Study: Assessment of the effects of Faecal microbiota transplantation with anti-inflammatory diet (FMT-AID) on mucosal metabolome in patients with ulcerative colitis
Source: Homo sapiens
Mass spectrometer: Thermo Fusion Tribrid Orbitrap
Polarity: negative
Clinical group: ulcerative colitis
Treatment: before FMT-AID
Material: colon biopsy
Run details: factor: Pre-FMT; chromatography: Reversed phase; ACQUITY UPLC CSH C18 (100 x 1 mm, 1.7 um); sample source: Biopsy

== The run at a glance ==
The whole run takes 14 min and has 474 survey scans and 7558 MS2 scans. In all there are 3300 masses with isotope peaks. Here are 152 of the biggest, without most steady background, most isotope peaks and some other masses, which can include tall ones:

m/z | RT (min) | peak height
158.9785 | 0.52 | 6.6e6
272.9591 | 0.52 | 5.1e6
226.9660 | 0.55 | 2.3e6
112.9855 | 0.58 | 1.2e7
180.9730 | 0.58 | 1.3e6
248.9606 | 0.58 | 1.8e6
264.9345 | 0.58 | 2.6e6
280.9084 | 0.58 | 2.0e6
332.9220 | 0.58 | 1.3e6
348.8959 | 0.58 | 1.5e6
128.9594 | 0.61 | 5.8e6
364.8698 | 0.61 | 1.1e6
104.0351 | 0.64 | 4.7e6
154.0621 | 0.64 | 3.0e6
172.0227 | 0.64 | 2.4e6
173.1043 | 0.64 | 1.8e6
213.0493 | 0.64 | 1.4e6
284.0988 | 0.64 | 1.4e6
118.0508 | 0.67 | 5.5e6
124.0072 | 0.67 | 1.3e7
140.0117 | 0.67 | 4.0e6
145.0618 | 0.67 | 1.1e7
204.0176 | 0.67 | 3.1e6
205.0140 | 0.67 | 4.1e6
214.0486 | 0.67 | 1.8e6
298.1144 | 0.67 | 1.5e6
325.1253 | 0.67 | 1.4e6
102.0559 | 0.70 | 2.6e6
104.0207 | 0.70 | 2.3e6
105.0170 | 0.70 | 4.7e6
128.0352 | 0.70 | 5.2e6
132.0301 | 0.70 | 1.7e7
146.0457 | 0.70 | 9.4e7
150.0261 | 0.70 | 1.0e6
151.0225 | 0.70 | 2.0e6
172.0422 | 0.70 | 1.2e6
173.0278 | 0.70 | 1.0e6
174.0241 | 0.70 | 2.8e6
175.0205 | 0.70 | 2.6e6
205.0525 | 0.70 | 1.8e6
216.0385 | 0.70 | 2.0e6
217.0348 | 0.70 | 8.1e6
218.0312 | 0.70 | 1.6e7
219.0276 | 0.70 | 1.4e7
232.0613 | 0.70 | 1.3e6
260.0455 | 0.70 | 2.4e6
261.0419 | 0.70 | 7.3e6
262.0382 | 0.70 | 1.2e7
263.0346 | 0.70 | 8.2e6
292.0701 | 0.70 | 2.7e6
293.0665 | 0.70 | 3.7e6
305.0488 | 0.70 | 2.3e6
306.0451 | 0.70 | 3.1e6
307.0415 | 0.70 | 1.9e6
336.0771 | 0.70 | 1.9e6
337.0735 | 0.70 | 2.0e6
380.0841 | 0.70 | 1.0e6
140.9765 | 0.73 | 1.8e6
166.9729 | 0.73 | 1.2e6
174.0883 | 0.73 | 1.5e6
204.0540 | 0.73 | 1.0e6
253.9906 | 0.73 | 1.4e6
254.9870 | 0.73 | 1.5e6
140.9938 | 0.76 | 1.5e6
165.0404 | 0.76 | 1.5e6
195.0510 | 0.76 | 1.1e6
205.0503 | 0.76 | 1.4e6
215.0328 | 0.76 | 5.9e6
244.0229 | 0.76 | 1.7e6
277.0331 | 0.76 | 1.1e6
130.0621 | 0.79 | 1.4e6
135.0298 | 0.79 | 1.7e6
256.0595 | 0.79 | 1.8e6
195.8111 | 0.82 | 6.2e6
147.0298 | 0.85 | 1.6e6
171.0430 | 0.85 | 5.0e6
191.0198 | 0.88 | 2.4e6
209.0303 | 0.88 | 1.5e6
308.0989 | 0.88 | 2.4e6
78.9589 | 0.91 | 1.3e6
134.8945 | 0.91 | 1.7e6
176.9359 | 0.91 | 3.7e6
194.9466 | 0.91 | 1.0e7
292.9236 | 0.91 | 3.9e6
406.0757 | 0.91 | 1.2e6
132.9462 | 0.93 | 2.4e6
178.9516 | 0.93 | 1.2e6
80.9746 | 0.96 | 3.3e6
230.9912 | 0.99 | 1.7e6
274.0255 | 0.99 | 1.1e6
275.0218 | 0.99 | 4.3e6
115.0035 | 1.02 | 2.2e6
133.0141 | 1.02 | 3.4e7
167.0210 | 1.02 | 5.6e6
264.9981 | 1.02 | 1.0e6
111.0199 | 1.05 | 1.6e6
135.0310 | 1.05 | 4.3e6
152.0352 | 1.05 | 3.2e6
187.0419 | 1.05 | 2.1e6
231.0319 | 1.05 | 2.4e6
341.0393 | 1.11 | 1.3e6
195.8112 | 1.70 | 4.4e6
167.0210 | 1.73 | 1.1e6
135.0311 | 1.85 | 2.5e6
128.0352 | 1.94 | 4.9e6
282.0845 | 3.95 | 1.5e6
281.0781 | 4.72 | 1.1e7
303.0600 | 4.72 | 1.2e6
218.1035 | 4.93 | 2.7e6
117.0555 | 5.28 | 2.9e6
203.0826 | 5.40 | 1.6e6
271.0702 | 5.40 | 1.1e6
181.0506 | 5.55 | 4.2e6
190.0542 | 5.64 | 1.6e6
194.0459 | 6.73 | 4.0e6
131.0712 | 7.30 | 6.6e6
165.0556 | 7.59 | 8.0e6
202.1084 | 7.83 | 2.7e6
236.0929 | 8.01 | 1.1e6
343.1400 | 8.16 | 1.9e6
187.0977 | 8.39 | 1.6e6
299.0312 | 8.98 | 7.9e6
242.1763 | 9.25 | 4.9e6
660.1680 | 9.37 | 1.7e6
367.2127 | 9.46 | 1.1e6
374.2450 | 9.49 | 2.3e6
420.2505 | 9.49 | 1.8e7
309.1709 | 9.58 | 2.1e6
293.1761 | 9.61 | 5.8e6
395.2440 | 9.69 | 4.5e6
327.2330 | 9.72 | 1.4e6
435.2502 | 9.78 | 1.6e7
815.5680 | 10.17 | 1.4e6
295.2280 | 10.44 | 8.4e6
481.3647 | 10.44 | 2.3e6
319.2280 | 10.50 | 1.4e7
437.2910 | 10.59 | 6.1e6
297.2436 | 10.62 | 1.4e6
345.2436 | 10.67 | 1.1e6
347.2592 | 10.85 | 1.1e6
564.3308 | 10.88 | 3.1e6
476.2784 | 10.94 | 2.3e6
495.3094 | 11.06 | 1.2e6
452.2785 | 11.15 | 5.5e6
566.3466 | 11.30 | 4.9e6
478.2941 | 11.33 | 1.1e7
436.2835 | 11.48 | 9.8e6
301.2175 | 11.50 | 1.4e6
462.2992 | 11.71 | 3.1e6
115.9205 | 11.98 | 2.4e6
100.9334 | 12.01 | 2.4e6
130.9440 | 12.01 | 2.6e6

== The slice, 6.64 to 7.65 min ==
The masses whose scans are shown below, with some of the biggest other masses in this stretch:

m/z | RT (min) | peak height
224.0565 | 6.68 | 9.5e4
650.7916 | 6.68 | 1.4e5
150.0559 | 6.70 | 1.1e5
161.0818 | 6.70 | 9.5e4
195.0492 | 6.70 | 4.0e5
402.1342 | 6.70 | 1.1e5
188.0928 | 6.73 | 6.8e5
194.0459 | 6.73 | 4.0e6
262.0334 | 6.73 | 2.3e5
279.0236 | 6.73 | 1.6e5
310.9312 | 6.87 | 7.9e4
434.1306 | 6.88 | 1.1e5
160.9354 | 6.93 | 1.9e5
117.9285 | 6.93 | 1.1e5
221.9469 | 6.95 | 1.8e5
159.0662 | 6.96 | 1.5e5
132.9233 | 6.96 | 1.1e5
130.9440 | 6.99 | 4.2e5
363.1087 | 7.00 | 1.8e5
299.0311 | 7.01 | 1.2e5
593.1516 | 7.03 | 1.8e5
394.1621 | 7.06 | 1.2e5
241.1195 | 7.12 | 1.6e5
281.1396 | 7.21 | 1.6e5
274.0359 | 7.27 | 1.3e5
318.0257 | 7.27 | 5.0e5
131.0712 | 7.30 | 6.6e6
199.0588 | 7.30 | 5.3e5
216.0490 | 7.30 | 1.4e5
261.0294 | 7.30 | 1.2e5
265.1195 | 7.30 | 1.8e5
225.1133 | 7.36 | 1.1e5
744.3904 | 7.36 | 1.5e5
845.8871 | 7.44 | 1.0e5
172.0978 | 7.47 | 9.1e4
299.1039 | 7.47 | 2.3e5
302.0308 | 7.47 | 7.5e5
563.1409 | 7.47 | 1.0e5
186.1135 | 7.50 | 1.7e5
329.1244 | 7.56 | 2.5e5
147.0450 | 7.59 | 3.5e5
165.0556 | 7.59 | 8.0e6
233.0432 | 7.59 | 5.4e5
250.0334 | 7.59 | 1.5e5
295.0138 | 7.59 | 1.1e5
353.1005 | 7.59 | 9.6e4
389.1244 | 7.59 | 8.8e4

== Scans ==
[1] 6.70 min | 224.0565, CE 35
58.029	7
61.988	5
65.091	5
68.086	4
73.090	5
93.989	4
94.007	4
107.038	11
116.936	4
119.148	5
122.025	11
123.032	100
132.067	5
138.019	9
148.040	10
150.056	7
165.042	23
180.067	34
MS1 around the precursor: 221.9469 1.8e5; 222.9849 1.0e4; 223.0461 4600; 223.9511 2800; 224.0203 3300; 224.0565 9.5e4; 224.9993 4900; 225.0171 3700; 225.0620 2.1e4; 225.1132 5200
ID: Composition C10H10NO5-; not identified further.
Fragment ions:
  m/z 58.029 C2H4NO-
  m/z 107.038 C6H5NO-•
  m/z 122.025 C6H4NO2-
  m/z 123.032 C6H5NO2-•
  m/z 138.019 C6H4NO3- (C4H6O2 lost)
  m/z 148.040 C8H6NO2- (C2H4O3 lost)
  m/z 150.056 C8H8NO2- (C2H2O3 lost)
  m/z 165.042 C8H7NO3-•
  m/z 180.067 C9H10NO3- (CO2 lost)

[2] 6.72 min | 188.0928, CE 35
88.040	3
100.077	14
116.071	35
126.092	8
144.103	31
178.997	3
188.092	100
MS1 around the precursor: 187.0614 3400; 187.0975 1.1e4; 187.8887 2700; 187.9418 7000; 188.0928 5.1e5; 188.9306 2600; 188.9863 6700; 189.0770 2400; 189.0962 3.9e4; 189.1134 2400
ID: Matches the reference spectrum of N-Lactoyl-valine (N-Lac-Val). Formula C8H15NO4, ion [M-H]-, structure CC(O)C(O)=NC(C(=O)O)C(C)C. Class: Organic acids and derivatives > Carboxylic acids and derivatives.
Fragment ions:
  m/z 88.040 C3H6NO2-
  m/z 100.077 C5H10NO- (C3H4O3 lost)
  m/z 116.071 C5H10NO2- (C3H4O2 lost)
  m/z 126.092 C7H12NO- (CH2O3 lost)
  m/z 144.103 C7H14NO2- (CO2 lost)
  m/z 188.092 precursor

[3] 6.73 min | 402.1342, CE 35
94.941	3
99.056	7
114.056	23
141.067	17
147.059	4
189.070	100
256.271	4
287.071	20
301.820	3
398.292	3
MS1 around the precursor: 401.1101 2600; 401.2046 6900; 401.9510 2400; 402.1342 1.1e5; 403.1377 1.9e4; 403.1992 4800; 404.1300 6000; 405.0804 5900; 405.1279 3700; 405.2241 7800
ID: Likely formula C16H25N3O7S ([M-H]-, ion C16H24N3O7S-). Likely class: Carboxylic acids and derivatives.
Structure candidates for C16H25N3O7S [M-H]-, most likely first:
  CSCCC(NC(C)=O)C(=O)NC(CC(=O)O)C(=O)N1CCCC1C(=O)O (in silico), p=0.23
  none of these, p=0.77
Fragment ions:
  m/z 99.056 C4H7N2O-
  m/z 114.056 C5H8NO2-
  m/z 141.067 C6H9N2O2-
  m/z 147.059 C5H11N2OS-

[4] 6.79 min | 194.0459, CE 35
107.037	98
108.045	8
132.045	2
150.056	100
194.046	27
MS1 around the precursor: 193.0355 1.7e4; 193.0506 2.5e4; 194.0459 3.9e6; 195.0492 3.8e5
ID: N-Acetyl Mesalazine, CC(=O)Nc1ccc(O)c(C(=O)O)c1; C9H9NO4, [M-H]-. No standard was run. Likely class: Benzene and substituted derivatives.
Structure candidates for C9H9NO4 [M-H]-, most likely first:
  N-Acetyl Mesalazine, CC(=O)Nc1ccc(O)c(C(=O)O)c1, p=0.96
  none of these, p=0.04
Fragment ions:
  m/z 107.037 C6H5NO-•
  m/z 108.045 C6H6NO- (C3H2O3 lost)
  m/z 150.056 C8H8NO2- (CO2 lost)
  m/z 194.046 precursor

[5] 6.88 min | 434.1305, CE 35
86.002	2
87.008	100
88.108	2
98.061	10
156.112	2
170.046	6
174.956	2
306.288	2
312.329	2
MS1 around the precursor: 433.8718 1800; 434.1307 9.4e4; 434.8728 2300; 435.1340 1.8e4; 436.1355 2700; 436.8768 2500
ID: Best ion formula, uncertain: C17H24NO12-.
Structure candidates for C17H25NO12 [M-H]-, most likely first:
  CC(=O)NC1C(O)CC(O)(C(=O)O)OC1C(OC(C)=O)C(COC(C)=O)OC(C)=O, p=0.33
  none of these, p=0.67
Fragment ions:
  m/z 87.008 C3H3O3-
  m/z 98.061 C5H8NO-
  m/z 170.046 C7H8NO4-

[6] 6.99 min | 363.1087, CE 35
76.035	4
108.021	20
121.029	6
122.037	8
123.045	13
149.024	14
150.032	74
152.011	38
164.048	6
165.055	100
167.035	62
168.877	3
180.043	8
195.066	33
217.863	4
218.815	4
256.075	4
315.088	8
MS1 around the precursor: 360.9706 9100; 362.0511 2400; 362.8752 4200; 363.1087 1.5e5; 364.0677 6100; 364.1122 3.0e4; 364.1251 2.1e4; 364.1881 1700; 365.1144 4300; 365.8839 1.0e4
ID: Composition C18H19O8-; not identified further. Likely class: Benzene and substituted derivatives.
Fragment ions:
  m/z 108.021 C6H4O2-•
  m/z 121.029 C7H5O2-
  m/z 123.045 C7H7O2-
  m/z 149.024 C8H5O3-
  m/z 150.032 C8H6O3-•
  m/z 152.011 C7H4O4-•
  m/z 165.055 C9H9O3-
  m/z 167.035 C8H7O4-
  m/z 195.066 C10H11O4-

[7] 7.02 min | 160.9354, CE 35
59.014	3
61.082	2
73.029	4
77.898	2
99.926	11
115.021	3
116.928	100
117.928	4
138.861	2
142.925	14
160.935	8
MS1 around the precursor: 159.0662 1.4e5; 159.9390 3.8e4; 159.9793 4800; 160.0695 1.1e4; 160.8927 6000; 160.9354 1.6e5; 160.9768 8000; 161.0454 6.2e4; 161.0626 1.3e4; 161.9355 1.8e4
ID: Reads as inorganic or metal-containing ion.

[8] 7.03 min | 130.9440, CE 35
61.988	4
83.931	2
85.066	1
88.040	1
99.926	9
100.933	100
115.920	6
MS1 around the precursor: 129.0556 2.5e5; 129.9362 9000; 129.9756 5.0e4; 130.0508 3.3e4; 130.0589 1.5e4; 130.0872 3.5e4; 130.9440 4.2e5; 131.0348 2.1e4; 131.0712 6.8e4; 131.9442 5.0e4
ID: Reads as inorganic or metal-containing ion.

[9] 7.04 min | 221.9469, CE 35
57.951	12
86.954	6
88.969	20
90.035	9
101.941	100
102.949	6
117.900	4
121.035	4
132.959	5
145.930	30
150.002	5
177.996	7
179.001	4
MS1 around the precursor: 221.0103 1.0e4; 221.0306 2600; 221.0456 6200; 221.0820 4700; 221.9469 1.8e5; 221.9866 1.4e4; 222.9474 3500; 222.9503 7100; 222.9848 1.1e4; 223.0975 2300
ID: Reads as inorganic or metal-containing ion.

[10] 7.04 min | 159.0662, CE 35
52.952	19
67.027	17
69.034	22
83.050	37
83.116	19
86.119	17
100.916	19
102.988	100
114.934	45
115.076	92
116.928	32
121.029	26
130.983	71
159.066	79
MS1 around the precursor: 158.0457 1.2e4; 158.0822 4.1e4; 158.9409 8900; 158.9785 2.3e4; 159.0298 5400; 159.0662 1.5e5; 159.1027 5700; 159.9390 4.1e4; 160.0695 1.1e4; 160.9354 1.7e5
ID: Composition C7H11O4-; not identified further. This scan alone may not settle the call. Much of the strong signal is not assigned to this ion.

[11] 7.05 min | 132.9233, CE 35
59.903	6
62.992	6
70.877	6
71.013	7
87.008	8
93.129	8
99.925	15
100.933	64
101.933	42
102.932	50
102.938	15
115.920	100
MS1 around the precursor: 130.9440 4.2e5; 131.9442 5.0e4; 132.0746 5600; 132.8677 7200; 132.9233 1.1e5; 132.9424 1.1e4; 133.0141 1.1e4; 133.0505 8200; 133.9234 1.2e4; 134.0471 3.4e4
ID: Reads as inorganic or metal-containing ion.

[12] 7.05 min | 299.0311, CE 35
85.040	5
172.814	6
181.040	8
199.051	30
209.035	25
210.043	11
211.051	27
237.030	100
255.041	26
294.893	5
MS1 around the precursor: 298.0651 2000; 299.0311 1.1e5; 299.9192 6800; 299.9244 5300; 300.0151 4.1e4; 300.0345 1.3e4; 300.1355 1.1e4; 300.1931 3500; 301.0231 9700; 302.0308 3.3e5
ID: [M-H]- of C14H8N2O6; best candidate, uncertain: Cinnabarinic acid, Nc1c(C(=O)O)c2nc3c(C(=O)O)cccc3oc-2cc1=O. Likely class: Diazanaphthalenes.
Structure candidates for C14H8N2O6 [M-H]-, most likely first:
  Cinnabarinic acid, Nc1c(C(=O)O)c2nc3c(C(=O)O)cccc3oc-2cc1=O, p=0.51
  none of these, p=0.49
Fragment ions:
  m/z 199.051 C11H7N2O2- (C3O4 lost)
  m/z 211.051 C12H7N2O2- (C2O4 lost)
  m/z 255.041 C13H7N2O4- (CO2 lost)

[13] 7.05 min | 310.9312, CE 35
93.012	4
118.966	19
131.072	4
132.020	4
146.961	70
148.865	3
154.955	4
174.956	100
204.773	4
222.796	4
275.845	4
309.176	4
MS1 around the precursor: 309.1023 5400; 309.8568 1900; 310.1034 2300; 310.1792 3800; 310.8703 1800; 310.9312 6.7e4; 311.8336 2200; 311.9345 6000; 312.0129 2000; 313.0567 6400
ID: Reads as inorganic or metal-containing ion.

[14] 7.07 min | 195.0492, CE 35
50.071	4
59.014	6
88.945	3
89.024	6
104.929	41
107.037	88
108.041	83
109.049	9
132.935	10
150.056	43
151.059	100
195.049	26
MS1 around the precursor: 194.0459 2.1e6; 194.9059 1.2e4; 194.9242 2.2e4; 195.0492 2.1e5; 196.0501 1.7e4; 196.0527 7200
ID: Composition C9H8NO4-; not identified further. The selected precursor is its M+1 isotope peak.

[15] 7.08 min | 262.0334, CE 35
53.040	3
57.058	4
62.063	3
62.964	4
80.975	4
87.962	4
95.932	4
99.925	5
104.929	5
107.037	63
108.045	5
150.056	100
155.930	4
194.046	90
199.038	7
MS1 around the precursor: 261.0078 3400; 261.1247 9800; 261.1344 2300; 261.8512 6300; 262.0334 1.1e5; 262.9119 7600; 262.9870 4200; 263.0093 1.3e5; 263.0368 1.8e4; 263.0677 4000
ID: This mass peaks at the same time as that of scan 4, and the two masses fit one molecule, C9H9NO4, as [M-H]- there and [M-H+HCOONa]- here. [M-H+HCOONa]- of C9H9NO4, probably N-Acetyl Mesalazine, CC(=O)Nc1ccc(O)c(C(=O)O)c1. Likely class: Benzene and substituted derivatives. This ion alone may not settle the call.
Fragment ions:
  m/z 107.037 C6H5NO-•
  m/z 108.045 C6H6NO-
  m/z 150.056 C8H8NO2- (*c1cc(NC(C)=O)ccc1O)
  m/z 194.046 C9H8NO4- (CHNaO2 lost)

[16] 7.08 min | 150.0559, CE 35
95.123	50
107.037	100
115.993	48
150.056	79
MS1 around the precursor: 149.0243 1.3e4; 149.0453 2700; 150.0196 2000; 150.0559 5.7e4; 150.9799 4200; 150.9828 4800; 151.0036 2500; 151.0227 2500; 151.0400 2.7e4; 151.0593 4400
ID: This mass peaks at the same time as that of scan 4, whose fragments include this mass, so it may be a piece formed before the scan. Without that clue: Likely formula C8H9NO2 ([M-H]-, ion C8H8NO2-).
Structure candidates for C8H9NO2 [M-H]-, most likely first:
  Acetaminophen, CC(=O)Nc1ccc(O)cc1, p=0.41
  none of these, p=0.59
Fragment ions:
  m/z 107.037 C6H5NO-•
  m/z 150.056 precursor

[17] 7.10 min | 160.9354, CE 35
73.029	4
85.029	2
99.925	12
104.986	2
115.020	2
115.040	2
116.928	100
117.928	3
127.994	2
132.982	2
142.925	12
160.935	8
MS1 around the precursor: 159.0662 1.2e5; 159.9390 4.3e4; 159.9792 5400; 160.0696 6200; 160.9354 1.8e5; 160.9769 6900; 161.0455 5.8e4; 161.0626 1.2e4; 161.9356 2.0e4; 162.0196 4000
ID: Reads as inorganic or metal-containing ion.

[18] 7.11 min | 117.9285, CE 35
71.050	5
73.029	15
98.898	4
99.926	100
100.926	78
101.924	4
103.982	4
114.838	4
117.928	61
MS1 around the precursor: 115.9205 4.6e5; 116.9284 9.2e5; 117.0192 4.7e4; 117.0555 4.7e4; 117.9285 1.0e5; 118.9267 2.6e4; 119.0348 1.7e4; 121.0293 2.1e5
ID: Reads as inorganic or metal-containing ion.

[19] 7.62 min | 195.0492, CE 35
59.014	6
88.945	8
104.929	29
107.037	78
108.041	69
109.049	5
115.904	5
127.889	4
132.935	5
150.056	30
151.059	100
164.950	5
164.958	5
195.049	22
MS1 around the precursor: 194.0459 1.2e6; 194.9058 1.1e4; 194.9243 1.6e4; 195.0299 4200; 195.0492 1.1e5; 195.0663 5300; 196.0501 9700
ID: Composition C9H8NO4-; not identified further. The selected precursor is its M+1 isotope peak.

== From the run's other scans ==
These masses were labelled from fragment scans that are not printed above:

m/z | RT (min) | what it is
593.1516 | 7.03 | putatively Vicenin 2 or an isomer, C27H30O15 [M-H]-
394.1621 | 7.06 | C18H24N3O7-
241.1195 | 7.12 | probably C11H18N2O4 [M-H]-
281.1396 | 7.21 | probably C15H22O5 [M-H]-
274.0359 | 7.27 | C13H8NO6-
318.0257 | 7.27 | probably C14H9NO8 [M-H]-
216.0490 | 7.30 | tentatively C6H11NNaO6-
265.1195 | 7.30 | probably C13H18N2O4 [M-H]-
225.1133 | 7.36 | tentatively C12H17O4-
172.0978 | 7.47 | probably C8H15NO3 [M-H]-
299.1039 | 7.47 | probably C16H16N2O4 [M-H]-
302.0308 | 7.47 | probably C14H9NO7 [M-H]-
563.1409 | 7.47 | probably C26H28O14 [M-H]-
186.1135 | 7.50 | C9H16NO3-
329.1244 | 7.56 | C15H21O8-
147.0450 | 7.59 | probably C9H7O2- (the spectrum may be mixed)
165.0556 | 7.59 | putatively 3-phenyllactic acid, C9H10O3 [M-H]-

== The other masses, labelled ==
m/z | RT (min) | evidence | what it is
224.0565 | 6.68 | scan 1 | C10H10NO5-
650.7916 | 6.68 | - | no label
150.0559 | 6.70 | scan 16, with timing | C8H8NO2-, probably an in-source fragment of the molecule that gives 194.0459 (N-Acetyl Mesalazine)
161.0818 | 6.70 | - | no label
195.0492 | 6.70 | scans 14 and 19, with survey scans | probably an isotope peak of 194.0459
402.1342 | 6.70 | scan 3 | probably C16H25N3O7S [M-H]-
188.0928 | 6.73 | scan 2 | putatively N-Lactoyl-valine (N-Lac-Val), C8H15NO4 [M-H]-
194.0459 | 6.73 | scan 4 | N-Acetyl Mesalazine, C9H9NO4 [M-H]-
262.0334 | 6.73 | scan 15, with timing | probably [M-H+HCOONa]- of the molecule that gives 194.0459 (N-Acetyl Mesalazine)
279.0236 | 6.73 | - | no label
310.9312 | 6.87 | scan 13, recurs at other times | probably an inorganic or metal-containing ion (perhaps background, or a peak's tail)
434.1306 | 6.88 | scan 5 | tentatively C17H24NO12-
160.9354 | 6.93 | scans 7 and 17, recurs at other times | probably an inorganic or metal-containing ion (perhaps background, or a peak's tail)
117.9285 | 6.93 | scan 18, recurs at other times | probably an inorganic or metal-containing ion (perhaps background, or a peak's tail)
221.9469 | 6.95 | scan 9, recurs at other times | probably an inorganic or metal-containing ion (perhaps background, or a peak's tail)
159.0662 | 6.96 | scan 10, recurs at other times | probably C7H11O4- (the spectrum may be mixed) (perhaps background, or a peak's tail)
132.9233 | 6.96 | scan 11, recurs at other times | probably an inorganic or metal-containing ion (perhaps background, or a peak's tail)
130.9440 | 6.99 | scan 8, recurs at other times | probably an inorganic or metal-containing ion (perhaps background, or a peak's tail)
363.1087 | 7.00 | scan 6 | C18H19O8-
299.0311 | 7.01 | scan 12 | tentatively Cinnabarinic acid, C14H8N2O6 [M-H]-
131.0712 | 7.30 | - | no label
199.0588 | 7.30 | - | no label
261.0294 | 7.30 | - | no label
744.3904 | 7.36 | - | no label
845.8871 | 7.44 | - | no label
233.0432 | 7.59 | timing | probably [M-H+HCOONa]- of the molecule that gives 165.0556 (putatively 3-phenyllactic acid)
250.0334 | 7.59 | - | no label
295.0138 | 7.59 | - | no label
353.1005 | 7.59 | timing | probably [2M+Na-2H]- of the molecule that gives 165.0556 (putatively 3-phenyllactic acid)
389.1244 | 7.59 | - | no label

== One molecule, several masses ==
- At 6.73 min, 3 masses probably come from one molecule, N-Acetyl Mesalazine (C9H9NO4): 194.0459 [M-H]-, 262.0334 [M-H+HCOONa]- and 150.0559 fragment.
- At 7.59 min, 3 masses probably come from one molecule, putatively 3-phenyllactic acid (C9H10O3): 165.0556 [M-H]-, 233.0432 [M-H+HCOONa]- and 353.1005 [2M+Na-2H]-.